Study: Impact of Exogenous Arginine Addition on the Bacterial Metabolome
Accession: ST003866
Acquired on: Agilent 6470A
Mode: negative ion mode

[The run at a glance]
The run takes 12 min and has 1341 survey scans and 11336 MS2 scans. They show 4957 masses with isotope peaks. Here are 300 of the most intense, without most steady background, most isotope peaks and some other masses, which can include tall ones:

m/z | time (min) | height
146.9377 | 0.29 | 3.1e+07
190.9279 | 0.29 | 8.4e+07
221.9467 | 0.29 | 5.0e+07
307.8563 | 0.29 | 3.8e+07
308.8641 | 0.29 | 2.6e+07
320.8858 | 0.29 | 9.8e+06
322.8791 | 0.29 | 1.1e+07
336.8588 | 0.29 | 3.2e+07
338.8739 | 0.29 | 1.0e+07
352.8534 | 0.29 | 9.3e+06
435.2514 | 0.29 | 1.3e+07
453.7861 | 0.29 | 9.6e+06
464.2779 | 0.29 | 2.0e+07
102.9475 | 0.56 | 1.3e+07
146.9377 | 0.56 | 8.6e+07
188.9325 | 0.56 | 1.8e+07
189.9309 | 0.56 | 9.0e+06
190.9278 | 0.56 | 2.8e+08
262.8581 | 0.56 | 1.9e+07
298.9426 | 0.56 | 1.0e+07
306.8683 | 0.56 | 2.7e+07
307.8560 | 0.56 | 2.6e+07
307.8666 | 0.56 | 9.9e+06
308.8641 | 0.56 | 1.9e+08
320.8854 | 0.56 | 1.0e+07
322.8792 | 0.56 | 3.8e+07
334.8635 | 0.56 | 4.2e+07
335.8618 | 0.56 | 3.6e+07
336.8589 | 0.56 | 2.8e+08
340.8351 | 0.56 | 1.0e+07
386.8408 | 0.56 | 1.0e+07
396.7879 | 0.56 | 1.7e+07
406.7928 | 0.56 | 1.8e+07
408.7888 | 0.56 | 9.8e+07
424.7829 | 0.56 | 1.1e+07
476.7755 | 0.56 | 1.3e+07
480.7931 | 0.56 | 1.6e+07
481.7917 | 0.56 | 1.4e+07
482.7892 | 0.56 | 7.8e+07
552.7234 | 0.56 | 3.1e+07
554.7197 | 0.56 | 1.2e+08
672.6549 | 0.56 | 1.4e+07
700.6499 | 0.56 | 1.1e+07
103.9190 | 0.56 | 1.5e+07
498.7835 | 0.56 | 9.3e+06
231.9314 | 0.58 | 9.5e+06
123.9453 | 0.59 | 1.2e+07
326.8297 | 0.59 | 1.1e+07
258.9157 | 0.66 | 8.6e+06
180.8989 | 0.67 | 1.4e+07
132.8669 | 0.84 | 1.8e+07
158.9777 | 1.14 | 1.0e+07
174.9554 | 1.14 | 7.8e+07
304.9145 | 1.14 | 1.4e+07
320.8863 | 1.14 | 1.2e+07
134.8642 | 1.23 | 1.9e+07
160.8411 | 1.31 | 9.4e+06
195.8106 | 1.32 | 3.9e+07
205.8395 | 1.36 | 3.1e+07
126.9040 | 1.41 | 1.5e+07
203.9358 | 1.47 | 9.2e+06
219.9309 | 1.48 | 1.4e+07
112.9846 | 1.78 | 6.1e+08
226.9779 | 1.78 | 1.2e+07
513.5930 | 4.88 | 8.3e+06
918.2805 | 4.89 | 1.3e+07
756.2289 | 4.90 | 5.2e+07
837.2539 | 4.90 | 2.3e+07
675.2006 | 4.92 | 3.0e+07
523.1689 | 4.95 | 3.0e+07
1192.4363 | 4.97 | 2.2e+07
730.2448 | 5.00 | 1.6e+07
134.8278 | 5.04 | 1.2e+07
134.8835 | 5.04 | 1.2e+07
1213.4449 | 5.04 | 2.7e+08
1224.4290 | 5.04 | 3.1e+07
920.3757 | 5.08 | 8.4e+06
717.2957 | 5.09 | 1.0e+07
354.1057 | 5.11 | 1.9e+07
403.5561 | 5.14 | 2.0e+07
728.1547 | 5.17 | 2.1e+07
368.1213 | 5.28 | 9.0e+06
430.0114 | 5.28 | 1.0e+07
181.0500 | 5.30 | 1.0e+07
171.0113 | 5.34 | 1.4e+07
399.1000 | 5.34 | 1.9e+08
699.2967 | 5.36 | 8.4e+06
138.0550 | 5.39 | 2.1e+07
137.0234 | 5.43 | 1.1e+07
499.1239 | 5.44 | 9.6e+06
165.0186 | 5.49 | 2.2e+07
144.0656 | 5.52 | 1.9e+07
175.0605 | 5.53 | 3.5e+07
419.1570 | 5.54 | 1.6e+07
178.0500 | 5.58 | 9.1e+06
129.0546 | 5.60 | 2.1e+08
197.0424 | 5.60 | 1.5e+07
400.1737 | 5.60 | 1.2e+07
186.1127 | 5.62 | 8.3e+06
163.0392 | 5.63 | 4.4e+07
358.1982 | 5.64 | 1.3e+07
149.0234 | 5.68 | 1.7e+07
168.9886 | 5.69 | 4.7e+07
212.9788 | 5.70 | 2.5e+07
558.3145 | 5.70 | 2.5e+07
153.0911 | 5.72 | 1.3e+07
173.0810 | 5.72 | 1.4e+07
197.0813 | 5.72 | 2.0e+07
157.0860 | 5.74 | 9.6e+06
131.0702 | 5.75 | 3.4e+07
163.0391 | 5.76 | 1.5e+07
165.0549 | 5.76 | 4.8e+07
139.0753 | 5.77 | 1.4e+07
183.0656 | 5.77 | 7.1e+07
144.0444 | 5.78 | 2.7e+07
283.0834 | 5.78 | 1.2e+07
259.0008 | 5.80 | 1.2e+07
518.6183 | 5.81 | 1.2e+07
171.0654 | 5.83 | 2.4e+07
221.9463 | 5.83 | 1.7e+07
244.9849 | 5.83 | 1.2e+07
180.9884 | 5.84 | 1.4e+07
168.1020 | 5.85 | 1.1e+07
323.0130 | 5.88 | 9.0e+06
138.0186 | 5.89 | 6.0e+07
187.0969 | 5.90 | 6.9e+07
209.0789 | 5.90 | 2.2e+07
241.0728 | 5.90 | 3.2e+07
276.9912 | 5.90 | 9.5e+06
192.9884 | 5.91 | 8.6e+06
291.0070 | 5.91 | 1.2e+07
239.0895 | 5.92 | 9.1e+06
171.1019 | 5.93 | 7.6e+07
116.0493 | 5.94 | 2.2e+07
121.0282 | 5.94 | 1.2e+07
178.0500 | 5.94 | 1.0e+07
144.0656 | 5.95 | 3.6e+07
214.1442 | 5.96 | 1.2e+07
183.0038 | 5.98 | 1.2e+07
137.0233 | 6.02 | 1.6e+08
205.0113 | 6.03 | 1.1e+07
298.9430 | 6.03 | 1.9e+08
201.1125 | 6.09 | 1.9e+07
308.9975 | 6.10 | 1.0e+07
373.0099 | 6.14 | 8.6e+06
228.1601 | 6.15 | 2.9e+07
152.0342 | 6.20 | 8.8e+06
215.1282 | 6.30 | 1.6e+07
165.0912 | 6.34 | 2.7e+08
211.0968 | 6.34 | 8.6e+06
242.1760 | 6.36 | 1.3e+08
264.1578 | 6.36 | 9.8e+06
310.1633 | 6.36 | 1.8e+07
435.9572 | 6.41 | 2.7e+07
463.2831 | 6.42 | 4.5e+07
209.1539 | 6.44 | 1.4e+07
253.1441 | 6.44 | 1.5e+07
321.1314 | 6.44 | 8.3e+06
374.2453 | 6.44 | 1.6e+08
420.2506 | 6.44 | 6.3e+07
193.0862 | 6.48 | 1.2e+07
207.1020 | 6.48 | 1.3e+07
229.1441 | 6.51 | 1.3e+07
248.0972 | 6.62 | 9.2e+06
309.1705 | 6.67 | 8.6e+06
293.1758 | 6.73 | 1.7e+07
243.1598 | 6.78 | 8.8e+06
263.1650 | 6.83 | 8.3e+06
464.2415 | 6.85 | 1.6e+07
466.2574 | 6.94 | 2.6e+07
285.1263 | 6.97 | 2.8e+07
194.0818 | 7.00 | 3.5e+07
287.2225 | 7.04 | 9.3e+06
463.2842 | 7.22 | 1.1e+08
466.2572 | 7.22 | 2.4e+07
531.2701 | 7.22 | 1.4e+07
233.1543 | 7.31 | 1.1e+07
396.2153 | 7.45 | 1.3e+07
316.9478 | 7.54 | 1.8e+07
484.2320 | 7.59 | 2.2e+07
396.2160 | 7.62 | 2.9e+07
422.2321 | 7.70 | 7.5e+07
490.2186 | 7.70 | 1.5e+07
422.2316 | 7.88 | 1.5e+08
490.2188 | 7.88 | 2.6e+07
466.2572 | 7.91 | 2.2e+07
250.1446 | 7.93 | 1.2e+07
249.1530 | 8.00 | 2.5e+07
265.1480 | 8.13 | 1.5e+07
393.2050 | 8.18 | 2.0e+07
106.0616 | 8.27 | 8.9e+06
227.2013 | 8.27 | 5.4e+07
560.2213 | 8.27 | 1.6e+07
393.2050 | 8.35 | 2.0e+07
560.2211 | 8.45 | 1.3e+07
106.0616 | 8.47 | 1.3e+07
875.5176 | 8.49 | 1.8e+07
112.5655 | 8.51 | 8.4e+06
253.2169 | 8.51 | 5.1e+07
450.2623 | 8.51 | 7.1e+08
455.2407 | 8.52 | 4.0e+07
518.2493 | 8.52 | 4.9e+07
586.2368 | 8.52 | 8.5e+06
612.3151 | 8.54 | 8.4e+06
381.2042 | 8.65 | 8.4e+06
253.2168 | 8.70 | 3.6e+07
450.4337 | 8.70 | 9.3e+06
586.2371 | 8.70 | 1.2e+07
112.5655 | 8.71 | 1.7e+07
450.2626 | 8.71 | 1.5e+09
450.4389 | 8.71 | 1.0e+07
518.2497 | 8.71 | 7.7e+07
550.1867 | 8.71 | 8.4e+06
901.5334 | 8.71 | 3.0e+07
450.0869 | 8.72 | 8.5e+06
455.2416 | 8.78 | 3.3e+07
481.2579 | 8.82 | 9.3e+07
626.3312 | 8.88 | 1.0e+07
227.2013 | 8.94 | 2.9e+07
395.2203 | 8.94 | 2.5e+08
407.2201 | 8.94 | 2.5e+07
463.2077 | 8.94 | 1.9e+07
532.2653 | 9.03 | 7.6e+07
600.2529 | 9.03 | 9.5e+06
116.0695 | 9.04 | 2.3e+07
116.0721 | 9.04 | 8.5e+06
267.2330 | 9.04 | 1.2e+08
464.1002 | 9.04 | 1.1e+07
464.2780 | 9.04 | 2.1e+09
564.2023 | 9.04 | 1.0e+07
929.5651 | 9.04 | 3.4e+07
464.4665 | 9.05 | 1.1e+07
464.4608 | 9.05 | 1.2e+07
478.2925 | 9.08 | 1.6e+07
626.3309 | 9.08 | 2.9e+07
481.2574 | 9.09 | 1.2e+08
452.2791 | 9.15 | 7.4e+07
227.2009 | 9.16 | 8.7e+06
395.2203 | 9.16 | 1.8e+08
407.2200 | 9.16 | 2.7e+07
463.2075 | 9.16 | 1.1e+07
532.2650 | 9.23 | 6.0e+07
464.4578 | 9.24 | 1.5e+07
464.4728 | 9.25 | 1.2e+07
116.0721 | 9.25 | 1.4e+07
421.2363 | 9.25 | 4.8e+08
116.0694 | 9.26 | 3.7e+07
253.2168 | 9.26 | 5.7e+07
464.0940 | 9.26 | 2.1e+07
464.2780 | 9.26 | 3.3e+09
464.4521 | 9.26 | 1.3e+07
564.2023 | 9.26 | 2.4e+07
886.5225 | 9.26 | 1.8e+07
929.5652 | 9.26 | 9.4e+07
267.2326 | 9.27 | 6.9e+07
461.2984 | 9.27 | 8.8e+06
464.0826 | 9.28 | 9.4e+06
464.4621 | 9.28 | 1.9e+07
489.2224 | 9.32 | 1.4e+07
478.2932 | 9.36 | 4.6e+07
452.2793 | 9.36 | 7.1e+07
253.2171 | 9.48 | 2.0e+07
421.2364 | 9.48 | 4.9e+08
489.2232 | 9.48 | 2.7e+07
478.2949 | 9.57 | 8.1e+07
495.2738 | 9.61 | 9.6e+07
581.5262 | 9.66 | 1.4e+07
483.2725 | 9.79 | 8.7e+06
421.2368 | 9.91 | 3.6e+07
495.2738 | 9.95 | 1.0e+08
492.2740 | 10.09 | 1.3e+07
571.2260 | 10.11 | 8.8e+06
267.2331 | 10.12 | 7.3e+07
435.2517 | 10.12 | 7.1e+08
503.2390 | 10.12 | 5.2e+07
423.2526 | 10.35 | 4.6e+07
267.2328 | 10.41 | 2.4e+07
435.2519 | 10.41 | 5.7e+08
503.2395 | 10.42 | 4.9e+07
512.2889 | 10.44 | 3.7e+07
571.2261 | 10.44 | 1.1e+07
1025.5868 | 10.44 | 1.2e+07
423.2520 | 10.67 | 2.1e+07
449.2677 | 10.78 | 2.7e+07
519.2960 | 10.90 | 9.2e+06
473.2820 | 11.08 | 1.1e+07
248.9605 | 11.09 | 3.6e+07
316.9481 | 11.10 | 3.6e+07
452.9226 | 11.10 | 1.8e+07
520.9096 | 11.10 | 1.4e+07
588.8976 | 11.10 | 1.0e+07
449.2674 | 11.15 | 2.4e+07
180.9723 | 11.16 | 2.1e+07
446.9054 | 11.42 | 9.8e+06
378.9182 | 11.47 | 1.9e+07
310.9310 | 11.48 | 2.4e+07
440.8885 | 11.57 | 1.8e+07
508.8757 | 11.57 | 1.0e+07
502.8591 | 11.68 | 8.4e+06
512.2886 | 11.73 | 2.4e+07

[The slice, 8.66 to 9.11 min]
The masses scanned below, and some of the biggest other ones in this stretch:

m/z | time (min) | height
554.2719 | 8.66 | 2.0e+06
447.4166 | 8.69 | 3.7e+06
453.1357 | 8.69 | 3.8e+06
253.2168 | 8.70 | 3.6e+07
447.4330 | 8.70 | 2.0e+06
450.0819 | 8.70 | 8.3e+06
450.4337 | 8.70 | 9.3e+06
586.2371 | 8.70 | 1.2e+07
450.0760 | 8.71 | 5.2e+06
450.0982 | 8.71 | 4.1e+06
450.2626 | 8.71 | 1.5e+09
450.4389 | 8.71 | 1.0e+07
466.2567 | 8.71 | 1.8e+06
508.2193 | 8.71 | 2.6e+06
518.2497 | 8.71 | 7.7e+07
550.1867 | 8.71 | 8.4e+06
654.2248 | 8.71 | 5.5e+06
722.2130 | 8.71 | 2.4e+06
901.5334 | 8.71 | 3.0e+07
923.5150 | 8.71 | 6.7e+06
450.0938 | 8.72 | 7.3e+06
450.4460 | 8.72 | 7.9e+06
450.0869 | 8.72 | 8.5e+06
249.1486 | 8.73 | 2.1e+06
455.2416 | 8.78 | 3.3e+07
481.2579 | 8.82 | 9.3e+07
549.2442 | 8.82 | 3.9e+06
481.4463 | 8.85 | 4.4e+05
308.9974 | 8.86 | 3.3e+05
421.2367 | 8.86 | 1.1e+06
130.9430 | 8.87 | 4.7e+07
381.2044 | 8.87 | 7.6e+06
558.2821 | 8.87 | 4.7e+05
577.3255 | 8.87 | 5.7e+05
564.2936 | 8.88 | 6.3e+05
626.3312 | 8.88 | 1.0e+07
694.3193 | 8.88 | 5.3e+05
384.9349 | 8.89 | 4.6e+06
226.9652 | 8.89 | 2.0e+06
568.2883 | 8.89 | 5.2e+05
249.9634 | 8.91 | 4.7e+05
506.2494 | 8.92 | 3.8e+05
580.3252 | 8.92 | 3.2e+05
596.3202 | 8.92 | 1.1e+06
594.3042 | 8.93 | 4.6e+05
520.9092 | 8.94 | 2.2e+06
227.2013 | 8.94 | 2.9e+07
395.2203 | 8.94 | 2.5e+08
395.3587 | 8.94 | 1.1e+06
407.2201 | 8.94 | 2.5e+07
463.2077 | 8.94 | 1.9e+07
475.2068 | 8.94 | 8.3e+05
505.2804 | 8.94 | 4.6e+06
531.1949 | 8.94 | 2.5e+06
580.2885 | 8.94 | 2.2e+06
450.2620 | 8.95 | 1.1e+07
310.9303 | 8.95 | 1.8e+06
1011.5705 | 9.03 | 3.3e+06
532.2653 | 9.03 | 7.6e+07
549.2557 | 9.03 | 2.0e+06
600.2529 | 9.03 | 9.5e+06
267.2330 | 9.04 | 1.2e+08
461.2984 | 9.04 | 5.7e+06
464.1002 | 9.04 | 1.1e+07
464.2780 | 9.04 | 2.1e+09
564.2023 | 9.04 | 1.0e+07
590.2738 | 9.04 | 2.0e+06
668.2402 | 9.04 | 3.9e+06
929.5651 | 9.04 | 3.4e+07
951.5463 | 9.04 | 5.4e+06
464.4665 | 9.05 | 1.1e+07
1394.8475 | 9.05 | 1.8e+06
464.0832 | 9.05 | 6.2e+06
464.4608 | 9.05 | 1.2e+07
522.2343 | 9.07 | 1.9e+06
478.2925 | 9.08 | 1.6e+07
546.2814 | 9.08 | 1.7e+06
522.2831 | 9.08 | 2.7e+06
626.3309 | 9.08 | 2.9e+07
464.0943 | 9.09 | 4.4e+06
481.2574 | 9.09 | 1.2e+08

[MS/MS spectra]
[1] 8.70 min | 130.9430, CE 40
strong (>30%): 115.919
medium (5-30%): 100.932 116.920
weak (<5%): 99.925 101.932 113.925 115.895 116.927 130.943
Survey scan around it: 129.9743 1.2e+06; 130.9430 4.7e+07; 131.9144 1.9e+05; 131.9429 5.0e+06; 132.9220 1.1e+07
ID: Reads as inorganic or metal-containing ion. (p = 0.80)

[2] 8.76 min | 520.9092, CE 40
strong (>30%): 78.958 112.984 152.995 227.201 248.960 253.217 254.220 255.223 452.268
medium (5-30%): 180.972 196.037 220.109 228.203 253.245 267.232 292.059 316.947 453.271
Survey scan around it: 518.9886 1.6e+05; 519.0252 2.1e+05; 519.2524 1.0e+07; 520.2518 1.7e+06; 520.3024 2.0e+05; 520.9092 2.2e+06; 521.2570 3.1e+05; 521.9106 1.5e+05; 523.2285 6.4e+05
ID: Reads as inorganic or metal-containing ion. A better scan would help confirm this. (p = 0.78) The spectrum may be mixed.

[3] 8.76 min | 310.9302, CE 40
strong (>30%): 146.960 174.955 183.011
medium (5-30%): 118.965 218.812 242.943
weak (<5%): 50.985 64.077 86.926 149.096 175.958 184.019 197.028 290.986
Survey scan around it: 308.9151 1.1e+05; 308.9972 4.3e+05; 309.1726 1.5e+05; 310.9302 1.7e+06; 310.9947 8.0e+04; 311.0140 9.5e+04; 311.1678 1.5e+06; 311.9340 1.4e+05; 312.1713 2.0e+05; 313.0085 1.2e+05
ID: Reads as inorganic or metal-containing ion. (p = 0.80) The spectrum may be mixed.

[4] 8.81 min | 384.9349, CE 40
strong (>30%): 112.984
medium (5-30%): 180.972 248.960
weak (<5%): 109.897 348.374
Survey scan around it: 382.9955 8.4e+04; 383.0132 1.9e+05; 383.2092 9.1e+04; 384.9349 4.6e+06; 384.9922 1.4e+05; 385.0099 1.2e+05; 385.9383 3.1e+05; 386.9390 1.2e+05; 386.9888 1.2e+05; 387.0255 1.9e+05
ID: Reads as salt cluster ion (C6O6F9Na2-). (p = 0.96)

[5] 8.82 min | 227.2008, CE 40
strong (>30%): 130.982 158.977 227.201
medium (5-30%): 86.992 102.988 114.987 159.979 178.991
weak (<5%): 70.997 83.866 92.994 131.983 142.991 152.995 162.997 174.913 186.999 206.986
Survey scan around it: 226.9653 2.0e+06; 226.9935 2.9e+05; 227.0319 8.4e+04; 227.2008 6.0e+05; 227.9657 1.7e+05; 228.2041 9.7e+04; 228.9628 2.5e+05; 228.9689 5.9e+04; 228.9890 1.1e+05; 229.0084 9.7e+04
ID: Best ion formula, uncertain: C14H27O2-. A better scan would help confirm this. Much of the strong signal is not assigned to this ion. The spectrum may be mixed.

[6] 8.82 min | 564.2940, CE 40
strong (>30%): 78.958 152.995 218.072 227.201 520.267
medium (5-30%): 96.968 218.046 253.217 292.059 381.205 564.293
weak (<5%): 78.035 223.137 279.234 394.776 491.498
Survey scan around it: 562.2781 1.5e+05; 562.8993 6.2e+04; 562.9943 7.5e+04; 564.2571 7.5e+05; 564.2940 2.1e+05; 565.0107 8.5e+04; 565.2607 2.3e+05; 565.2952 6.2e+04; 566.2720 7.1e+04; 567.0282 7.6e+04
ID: Likely the lipid PS 20:1 (C26H48NO10P, [M-H]-). (p = 0.76) The spectrum may be mixed.
Assigned peaks:
- 564.293: precursor
- 520.267: C24H43NO9P- (C2H4O lost)
- 253.217: C16H29O2-
- 227.201: C14H27O2-
- 218.046: C11H8NO4-
- 152.995: C3H6O5P-
- 96.968: H2O4P-
- 78.958: O3P-

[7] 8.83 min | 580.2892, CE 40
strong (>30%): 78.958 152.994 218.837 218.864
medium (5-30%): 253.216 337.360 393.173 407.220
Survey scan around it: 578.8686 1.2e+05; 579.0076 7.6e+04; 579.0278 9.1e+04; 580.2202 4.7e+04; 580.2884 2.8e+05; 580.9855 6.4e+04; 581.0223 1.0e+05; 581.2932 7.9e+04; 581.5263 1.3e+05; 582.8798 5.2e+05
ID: Likely formula C26H48NO11P ([M-H]-, ion C26H47NO11P-). (p = 0.87). Likely class: Glycerophospholipids. A better scan would help confirm this.
Assigned peaks:
- 407.220: C19H36O7P- (C7H11NO4 lost)
- 253.216: C16H29O2-
- 152.994: C3H6O5P-
- 78.958: O3P-

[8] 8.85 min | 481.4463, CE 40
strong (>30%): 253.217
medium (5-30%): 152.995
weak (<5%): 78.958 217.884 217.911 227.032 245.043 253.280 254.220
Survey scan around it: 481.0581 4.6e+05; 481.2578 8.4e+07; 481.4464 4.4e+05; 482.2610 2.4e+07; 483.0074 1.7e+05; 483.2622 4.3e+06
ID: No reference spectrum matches. Formula candidates: C28H57N4O2- 0.13. The spectrum may be mixed.

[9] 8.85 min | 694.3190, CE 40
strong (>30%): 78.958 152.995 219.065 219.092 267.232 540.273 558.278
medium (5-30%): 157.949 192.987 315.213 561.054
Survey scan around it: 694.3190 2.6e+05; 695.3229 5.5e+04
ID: Best ion formula, uncertain: C29H54NNaO14P-. This ion alone may not settle the call. (p = 0.74).
Assigned peaks:
- 267.232: C17H31O2-
- 78.958: O3P-

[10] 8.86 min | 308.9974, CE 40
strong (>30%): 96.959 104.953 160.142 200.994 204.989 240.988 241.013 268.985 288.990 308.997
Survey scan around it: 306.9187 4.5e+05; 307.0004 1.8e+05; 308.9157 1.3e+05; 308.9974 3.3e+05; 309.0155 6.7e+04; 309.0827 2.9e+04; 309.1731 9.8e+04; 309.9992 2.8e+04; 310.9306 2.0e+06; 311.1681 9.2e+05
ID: Best ion formula, uncertain: C12H3F6O3-.

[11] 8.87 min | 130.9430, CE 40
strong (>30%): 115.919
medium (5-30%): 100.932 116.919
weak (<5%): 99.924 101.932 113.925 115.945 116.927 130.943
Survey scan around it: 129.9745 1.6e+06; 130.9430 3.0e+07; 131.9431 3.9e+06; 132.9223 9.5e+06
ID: Reads as inorganic or metal-containing ion. (p = 0.80)

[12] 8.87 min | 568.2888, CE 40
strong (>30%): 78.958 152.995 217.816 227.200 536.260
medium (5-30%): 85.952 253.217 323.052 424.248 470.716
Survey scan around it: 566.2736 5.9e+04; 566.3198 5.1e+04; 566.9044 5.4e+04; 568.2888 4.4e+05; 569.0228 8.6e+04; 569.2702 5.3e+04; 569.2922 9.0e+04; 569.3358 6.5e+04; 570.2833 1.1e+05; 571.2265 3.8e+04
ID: Composition C25H47NO11P-; not identified further. (p = 0.97). Likely class: Glycerophospholipids.
Assigned peaks:
- 536.260: C24H43NO10P- (CH4O lost)
- 323.052: C11H16O9P-
- 253.217: C16H29O2-
- 227.200: C14H27O2-
- 152.995: C3H6O5P-
- 78.958: O3P-

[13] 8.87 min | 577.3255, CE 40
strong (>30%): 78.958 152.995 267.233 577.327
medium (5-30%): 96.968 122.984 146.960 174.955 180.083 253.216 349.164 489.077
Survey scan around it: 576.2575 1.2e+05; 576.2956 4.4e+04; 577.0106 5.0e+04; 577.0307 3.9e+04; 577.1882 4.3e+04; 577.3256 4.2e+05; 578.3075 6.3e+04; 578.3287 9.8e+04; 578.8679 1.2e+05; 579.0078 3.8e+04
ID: Best ion formula, uncertain: C27H50N2O9P-. (p = 0.81). Likely class: Glycerophospholipids.
Assigned peaks:
- 577.327: precursor
- 267.233: C17H31O2-
- 253.216: C16H29O2-
- 174.955: C3N2O5P-
- 146.960: C2N2O4P-
- 122.984: C2H4O4P-
- 96.968: H2O4P-
- 78.958: O3P-

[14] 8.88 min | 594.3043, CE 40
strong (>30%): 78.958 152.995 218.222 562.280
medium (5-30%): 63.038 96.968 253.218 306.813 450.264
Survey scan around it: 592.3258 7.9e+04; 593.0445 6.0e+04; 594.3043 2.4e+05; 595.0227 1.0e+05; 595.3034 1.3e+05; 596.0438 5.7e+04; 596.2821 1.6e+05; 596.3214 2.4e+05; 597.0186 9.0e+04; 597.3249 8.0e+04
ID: Best ion formula, uncertain: C27H49NO11P-. (p = 0.76). Likely class: Glycerophospholipids.
Assigned peaks:
- 562.280: C26H45NO10P- (CH4O lost)
- 253.218: C16H29O2-
- 152.995: C3H6O5P-
- 96.968: H2O4P-
- 78.958: O3P-

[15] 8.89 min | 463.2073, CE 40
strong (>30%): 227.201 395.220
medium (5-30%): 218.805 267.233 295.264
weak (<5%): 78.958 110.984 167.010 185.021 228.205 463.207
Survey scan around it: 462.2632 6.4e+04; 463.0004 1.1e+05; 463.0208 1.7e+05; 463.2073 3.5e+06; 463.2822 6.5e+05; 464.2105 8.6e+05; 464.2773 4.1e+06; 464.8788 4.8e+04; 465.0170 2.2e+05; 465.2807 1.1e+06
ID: Likely formula C18H37O7P ([M-H+HCOONa]-, ion C19H37NaO9P-). (p = 0.92). Likely class: Glycerophospholipids. This ion alone may not settle the call.
Assigned peaks:
- 463.207: precursor
- 395.220: C18H36O7P- (CHNaO2 lost)
- 267.233: C17H31O2- (C2H6NaO7P lost)
- 227.201: C14H27O2-
- 78.958: O3P-

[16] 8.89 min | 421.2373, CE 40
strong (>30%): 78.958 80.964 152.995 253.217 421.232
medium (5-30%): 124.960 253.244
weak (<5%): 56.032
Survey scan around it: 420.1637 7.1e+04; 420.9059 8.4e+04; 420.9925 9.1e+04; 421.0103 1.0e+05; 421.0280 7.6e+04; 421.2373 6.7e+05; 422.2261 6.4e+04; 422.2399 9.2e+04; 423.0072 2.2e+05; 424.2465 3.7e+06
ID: Tentatively the lipid LPA 17:1 (C20H39O7P, [M-H]-). (p = 0.56).
Assigned peaks:
- 421.232: precursor
- 253.217: C16H29O2- (C4H9O5P lost)
- 152.995: C3H6O5P-
- 78.958: O3P-

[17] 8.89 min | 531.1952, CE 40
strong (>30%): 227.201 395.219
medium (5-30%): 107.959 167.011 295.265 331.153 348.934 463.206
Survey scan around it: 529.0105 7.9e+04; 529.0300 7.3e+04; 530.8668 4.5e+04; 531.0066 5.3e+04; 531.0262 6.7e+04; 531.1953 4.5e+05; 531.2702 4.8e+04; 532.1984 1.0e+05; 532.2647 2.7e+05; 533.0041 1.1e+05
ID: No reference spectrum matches. Formula candidates: C24H36O11P- 0.23; C24H37O9P2- 0.13.

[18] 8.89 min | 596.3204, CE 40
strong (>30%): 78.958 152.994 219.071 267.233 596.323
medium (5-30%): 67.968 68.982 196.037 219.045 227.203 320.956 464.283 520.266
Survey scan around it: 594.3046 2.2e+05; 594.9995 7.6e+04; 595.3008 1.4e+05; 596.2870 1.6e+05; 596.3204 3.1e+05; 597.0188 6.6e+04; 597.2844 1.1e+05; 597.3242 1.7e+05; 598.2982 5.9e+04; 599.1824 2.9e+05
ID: Best ion formula, uncertain: C27H51NO11P-. (p = 0.81). Likely class: Glycerophospholipids.
Assigned peaks:
- 596.323: precursor
- 520.266: C24H43NO9P- (C3H8O2 lost)
- 267.233: C17H31O2-
- 196.037: C5H11NO5P-
- 152.994: C3H6O5P-
- 78.958: O3P-

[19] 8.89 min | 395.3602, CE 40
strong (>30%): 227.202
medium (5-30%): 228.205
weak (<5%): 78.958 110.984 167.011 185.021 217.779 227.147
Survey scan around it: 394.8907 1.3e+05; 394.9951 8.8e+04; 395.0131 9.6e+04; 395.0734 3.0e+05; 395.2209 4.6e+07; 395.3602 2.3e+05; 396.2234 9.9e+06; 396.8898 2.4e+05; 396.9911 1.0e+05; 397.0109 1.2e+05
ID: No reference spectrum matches. Formula candidates: C24H47N2O2- 0.14. The spectrum may be mixed.

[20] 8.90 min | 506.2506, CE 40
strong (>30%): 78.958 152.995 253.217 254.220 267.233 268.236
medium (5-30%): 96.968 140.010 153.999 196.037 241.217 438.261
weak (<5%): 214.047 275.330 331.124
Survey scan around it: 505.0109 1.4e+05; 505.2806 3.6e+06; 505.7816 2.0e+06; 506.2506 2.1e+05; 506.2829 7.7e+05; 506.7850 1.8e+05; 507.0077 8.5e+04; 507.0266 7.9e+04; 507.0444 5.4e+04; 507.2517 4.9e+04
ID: Best ion formula, uncertain: C23H41NO9P-. This ion alone may not settle the call. (p = 0.66) The spectrum may be mixed.
Assigned peaks:
- 267.233: C17H31O2-
- 253.217: C16H29O2-
- 241.217: C15H29O2-
- 214.047: C5H13NO6P-
- 196.037: C5H11NO5P-
- 152.995: C3H6O5P-
- 140.010: C2H7NO4P-
- 96.968: H2O4P-
- 78.958: O3P-

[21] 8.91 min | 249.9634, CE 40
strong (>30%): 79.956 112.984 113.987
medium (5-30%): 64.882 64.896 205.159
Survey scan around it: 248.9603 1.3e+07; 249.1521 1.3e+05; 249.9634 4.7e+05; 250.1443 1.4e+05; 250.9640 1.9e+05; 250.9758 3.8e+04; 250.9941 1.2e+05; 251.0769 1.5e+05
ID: Reads as inorganic or metal-containing ion. A better scan would help confirm this. (p = 0.78)

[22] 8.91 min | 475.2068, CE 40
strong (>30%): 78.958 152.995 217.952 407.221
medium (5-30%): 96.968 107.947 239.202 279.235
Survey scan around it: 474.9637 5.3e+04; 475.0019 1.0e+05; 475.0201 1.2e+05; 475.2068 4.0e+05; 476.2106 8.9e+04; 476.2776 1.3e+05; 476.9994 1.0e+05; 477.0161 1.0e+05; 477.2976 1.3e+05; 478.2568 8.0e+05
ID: Tentatively the lipid LPA 16:1 (C19H37O7P, [M-H+HCOONa]-). This ion alone may not settle the call. (p = 0.66).
Assigned peaks:
- 239.202: C15H27O2-
- 96.968: H2O4P-
- 78.958: O3P-

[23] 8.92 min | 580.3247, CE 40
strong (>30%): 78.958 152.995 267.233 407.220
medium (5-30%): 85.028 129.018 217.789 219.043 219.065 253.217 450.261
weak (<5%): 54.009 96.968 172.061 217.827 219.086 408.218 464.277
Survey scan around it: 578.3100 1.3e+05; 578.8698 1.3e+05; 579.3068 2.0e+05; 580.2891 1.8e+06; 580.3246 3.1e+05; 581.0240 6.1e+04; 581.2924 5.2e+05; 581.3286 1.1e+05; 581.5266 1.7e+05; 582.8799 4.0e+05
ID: Best ion formula, uncertain: C27H51NO10P-. This ion alone may not settle the call. (p = 0.79) The spectrum may be mixed.
Assigned peaks:
- 464.277: C22H43NO7P- (C5H8O3 lost)
- 450.261: C21H41NO7P- (C6H10O3 lost)
- 407.220: C19H36O7P- (C8H15NO3 lost)
- 267.233: C17H31O2-
- 253.217: C16H29O2-
- 219.065: C12H11O4-
- 152.995: C3H6O5P-
- 129.018: C5H5O4-
- 96.968: H2O4P-
- 85.028: C4H5O2-
- 78.958: O3P-

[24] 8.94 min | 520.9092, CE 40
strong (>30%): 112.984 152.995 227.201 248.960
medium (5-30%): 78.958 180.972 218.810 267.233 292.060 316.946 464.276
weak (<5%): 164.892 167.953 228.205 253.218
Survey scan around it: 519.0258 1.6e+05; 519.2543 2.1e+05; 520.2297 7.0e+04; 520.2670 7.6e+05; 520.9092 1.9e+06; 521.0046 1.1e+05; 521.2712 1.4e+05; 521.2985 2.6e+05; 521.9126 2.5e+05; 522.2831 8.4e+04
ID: Reads as inorganic or metal-containing ion. (p = 0.80)

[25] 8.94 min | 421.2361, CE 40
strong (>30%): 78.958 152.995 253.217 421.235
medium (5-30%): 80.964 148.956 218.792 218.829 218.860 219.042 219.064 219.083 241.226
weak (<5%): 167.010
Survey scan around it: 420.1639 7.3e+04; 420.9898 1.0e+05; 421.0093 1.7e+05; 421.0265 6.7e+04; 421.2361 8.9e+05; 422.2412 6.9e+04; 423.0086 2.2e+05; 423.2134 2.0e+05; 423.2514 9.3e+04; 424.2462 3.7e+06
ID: Tentatively the lipid LPA 17:1 (C20H39O7P, [M-H]-). (p = 0.54).
Assigned peaks:
- 421.235: precursor
- 253.217: C16H29O2- (C4H9O5P lost)
- 167.010: C4H8O5P-
- 152.995: C3H6O5P-
- 78.958: O3P-

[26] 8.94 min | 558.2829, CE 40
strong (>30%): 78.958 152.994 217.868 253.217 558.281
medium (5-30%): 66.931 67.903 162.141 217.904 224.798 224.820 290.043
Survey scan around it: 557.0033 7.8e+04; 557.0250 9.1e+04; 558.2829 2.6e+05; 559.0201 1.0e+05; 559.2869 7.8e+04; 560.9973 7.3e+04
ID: Likely the lipid LPS 19:1 (C25H48NO9P, [M+Na-2H]-). This ion alone may not settle the call. (p = 0.81).
Assigned peaks:
- 558.281: precursor
- 253.217: C16H29O2-
- 78.958: O3P-

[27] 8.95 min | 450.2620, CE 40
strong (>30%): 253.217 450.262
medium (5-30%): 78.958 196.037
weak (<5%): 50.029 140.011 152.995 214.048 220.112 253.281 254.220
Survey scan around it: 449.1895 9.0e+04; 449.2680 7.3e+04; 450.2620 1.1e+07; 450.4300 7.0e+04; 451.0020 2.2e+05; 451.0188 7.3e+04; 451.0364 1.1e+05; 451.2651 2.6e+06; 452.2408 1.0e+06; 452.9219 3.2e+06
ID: Fragments are those of a lysophosphatidylethanolamine. Mass fits LPE 16:1, C21H42NO7P, as [M-H]-.
Assigned peaks:
- 450.262: precursor
- 253.217: C16H29O2- (C5H12NO5P lost)
- 78.958: O3P-

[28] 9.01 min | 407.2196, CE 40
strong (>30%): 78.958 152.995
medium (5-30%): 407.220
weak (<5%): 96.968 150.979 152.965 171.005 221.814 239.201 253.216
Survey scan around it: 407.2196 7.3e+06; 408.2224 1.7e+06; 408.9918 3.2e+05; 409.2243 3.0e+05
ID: Comes out with scan 22, and the two masses fit one molecule, C19H37O7P, as [M-H+HCOONa]- there and [M-H]- here. Lipid LPA 16:1 (C19H37O7P, [M-H]-); chains and positions are not fixed. (p = 0.96).
Assigned peaks:
- 407.220: precursor
- 152.995: C3H6O5P-
- 96.968: H2O4P-
- 78.958: O3P-

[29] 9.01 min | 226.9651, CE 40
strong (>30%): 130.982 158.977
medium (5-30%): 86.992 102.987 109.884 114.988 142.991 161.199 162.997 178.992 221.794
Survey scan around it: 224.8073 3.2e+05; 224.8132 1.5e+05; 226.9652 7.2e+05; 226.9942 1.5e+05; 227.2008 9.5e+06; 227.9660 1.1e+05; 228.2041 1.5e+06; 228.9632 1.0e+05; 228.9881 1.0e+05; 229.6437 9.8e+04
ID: Reads as inorganic or metal-containing ion. A better scan would help confirm this. (p = 0.78) The spectrum may be mixed.

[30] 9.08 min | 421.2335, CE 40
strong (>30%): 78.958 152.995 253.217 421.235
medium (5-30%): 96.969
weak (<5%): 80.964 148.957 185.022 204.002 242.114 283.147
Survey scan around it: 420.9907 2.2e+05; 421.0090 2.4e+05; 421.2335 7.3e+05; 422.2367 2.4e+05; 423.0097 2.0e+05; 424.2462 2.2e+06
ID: Likely formula C20H39O7P ([M-H]-, ion C20H38O7P-). (p = 0.94). Likely class: Glycerophospholipids.
Ranked candidates for C20H39O7P [M-H]-:
- CCCCCCC=CCCCCCCCC(=O)OCC(O)COP(=O)(O)OC (in silico): 0.17
- CCCCCCC=CCCCCCCCC(=O)OC(CO)COP(=O)(O)OC (in silico): 0.04
- none of these: 0.79
Assigned peaks:
- 421.235: precursor
- 253.217: C16H29O2- (C4H9O5P lost)
- 152.995: C3H6O5P-
- 96.969: H2O4P-
- 78.958: O3P-

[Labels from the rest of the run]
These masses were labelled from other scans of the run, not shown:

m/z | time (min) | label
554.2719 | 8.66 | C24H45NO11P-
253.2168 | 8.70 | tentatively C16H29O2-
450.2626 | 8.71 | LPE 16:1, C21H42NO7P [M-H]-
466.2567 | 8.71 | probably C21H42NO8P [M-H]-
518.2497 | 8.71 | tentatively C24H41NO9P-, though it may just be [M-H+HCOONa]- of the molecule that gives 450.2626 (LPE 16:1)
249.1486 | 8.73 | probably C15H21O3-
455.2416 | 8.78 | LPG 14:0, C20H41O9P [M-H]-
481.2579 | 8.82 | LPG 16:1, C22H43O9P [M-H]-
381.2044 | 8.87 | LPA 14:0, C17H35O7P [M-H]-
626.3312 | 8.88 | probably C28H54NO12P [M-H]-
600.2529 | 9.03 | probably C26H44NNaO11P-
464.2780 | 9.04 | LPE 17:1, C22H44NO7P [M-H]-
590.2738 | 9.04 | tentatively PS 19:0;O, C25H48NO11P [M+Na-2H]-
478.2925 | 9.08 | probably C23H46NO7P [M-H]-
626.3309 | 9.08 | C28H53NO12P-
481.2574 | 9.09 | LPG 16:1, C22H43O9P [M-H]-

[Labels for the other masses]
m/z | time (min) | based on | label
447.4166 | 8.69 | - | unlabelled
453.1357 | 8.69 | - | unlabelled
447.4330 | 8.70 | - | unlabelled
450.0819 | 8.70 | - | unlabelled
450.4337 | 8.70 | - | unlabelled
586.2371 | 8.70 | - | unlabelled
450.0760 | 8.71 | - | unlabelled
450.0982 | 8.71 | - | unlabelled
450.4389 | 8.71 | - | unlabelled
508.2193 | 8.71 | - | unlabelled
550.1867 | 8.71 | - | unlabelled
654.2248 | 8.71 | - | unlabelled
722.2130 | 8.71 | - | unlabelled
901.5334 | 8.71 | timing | probably [2M-H]- of the molecule that gives 450.2626 (LPE 16:1)
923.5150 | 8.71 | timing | probably [2M+Na-2H]- of the molecule that gives 450.2626 (LPE 16:1)
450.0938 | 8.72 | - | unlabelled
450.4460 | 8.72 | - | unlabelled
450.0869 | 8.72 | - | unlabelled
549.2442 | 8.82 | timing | probably [M-H+HCOONa]- of the molecule that gives 481.2579 (LPG 16:1)
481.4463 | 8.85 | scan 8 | unlabelled
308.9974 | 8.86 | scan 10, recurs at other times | tentatively C12H3F6O3- (perhaps background, or a peak's tail)
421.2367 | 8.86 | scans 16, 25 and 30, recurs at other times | tentatively LPA 17:1, C20H39O7P [M-H]- (perhaps background, or a peak's tail)
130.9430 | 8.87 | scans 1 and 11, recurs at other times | probably an inorganic or metal-containing ion (perhaps background, or a peak's tail)
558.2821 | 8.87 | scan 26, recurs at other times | likely LPS 19:1, C25H48NO9P [M+Na-2H]- (perhaps background, or a peak's tail)
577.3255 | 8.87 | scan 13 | tentatively C27H50N2O9P-
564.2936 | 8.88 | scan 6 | likely PS 20:1, C26H48NO10P [M-H]- (the spectrum may be mixed)
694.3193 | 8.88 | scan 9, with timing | probably [M-H+HCOONa]- of the molecule that gives 626.3312 (C28H54NO12P)
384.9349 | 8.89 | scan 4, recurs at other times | probably a salt cluster ion (perhaps background, or a peak's tail)
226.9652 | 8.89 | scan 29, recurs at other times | probably an inorganic or metal-containing ion (perhaps background, or a peak's tail)
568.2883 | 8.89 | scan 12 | C25H47NO11P-
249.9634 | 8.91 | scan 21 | probably an inorganic or metal-containing ion
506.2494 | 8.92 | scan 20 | tentatively C23H41NO9P- (the spectrum may be mixed)
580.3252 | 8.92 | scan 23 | tentatively C27H51NO10P- (the spectrum may be mixed)
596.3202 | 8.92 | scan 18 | tentatively C27H51NO11P-
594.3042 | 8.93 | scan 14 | tentatively C27H49NO11P-
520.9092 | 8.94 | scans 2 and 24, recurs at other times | probably an inorganic or metal-containing ion (perhaps background, or a peak's tail)
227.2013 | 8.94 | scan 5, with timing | C14H27O2-, probably an in-source fragment of the molecule that gives 463.2077 (C18H37O7P)
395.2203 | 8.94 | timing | probably [M-H]- of the molecule that gives 463.2077 (C18H37O7P)
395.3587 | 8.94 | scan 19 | unlabelled
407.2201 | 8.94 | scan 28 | LPA 16:1, C19H37O7P [M-H]-
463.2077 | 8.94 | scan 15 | probably C18H37O7P [M-H+HCOONa]-
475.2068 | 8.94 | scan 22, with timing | probably [M-H+HCOONa]- of the molecule that gives 407.2201 (LPA 16:1)
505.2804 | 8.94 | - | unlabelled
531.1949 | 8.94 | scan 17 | unlabelled
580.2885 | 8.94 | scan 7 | probably C26H48NO11P [M-H]-
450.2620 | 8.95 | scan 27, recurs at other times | LPE 16:1, C21H42NO7P [M-H]- (perhaps background, or a peak's tail)
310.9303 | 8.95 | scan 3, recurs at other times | probably an inorganic or metal-containing ion (perhaps background, or a peak's tail)
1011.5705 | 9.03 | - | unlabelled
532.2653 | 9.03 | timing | probably [M-H+HCOONa]- of the molecule that gives 464.2780 (LPE 17:1)
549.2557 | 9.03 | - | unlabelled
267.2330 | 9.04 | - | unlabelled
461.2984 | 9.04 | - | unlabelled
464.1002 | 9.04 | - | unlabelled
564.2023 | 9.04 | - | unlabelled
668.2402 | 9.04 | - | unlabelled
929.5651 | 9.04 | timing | probably [2M-H]- of the molecule that gives 464.2780 (LPE 17:1)
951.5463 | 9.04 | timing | probably [2M+Na-2H]- of the molecule that gives 464.2780 (LPE 17:1)
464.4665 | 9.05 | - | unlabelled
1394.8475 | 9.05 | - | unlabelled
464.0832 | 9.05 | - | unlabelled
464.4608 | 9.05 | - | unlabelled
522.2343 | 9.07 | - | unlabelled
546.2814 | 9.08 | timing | probably [M-H+HCOONa]- of the molecule that gives 478.2925 (C23H46NO7P)
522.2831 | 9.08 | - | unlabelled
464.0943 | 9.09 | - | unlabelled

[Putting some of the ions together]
- At 8.71 min, 3 masses probably come from one molecule, LPE 16:1 (C21H42NO7P): 450.2626 [M-H]-, 901.5334 [2M-H]- and 923.5150 [2M+Na-2H]-.
- At 8.82 min, 2 masses probably come from one molecule, LPG 16:1 (C22H43O9P): 481.2579 [M-H]- and 549.2442 [M-H+HCOONa]-.
- At 8.88 min, 2 masses probably come from one molecule, C28H54NO12P: 626.3312 [M-H]- and 694.3193 [M-H+HCOONa]-.
- At 8.94 min, 2 masses probably come from one molecule, LPA 16:1 (C19H37O7P): 407.2201 [M-H]- and 475.2068 [M-H+HCOONa]-.
- At 8.94 min, 3 masses probably come from one molecule, C18H37O7P: 463.2077 [M-H+HCOONa]-, 395.2203 [M-H]- and 227.2013 fragment.
- At 9.04 min, 4 masses probably come from one molecule, LPE 17:1 (C22H44NO7P): 464.2780 [M-H]-, 532.2653 [M-H+HCOONa]-, 929.5651 [2M-H]- and 951.5463 [2M+Na-2H]-.
- At 9.08 min, 2 masses probably come from one molecule, C23H46NO7P: 478.2925 [M-H]- and 546.2814 [M-H+HCOONa]-.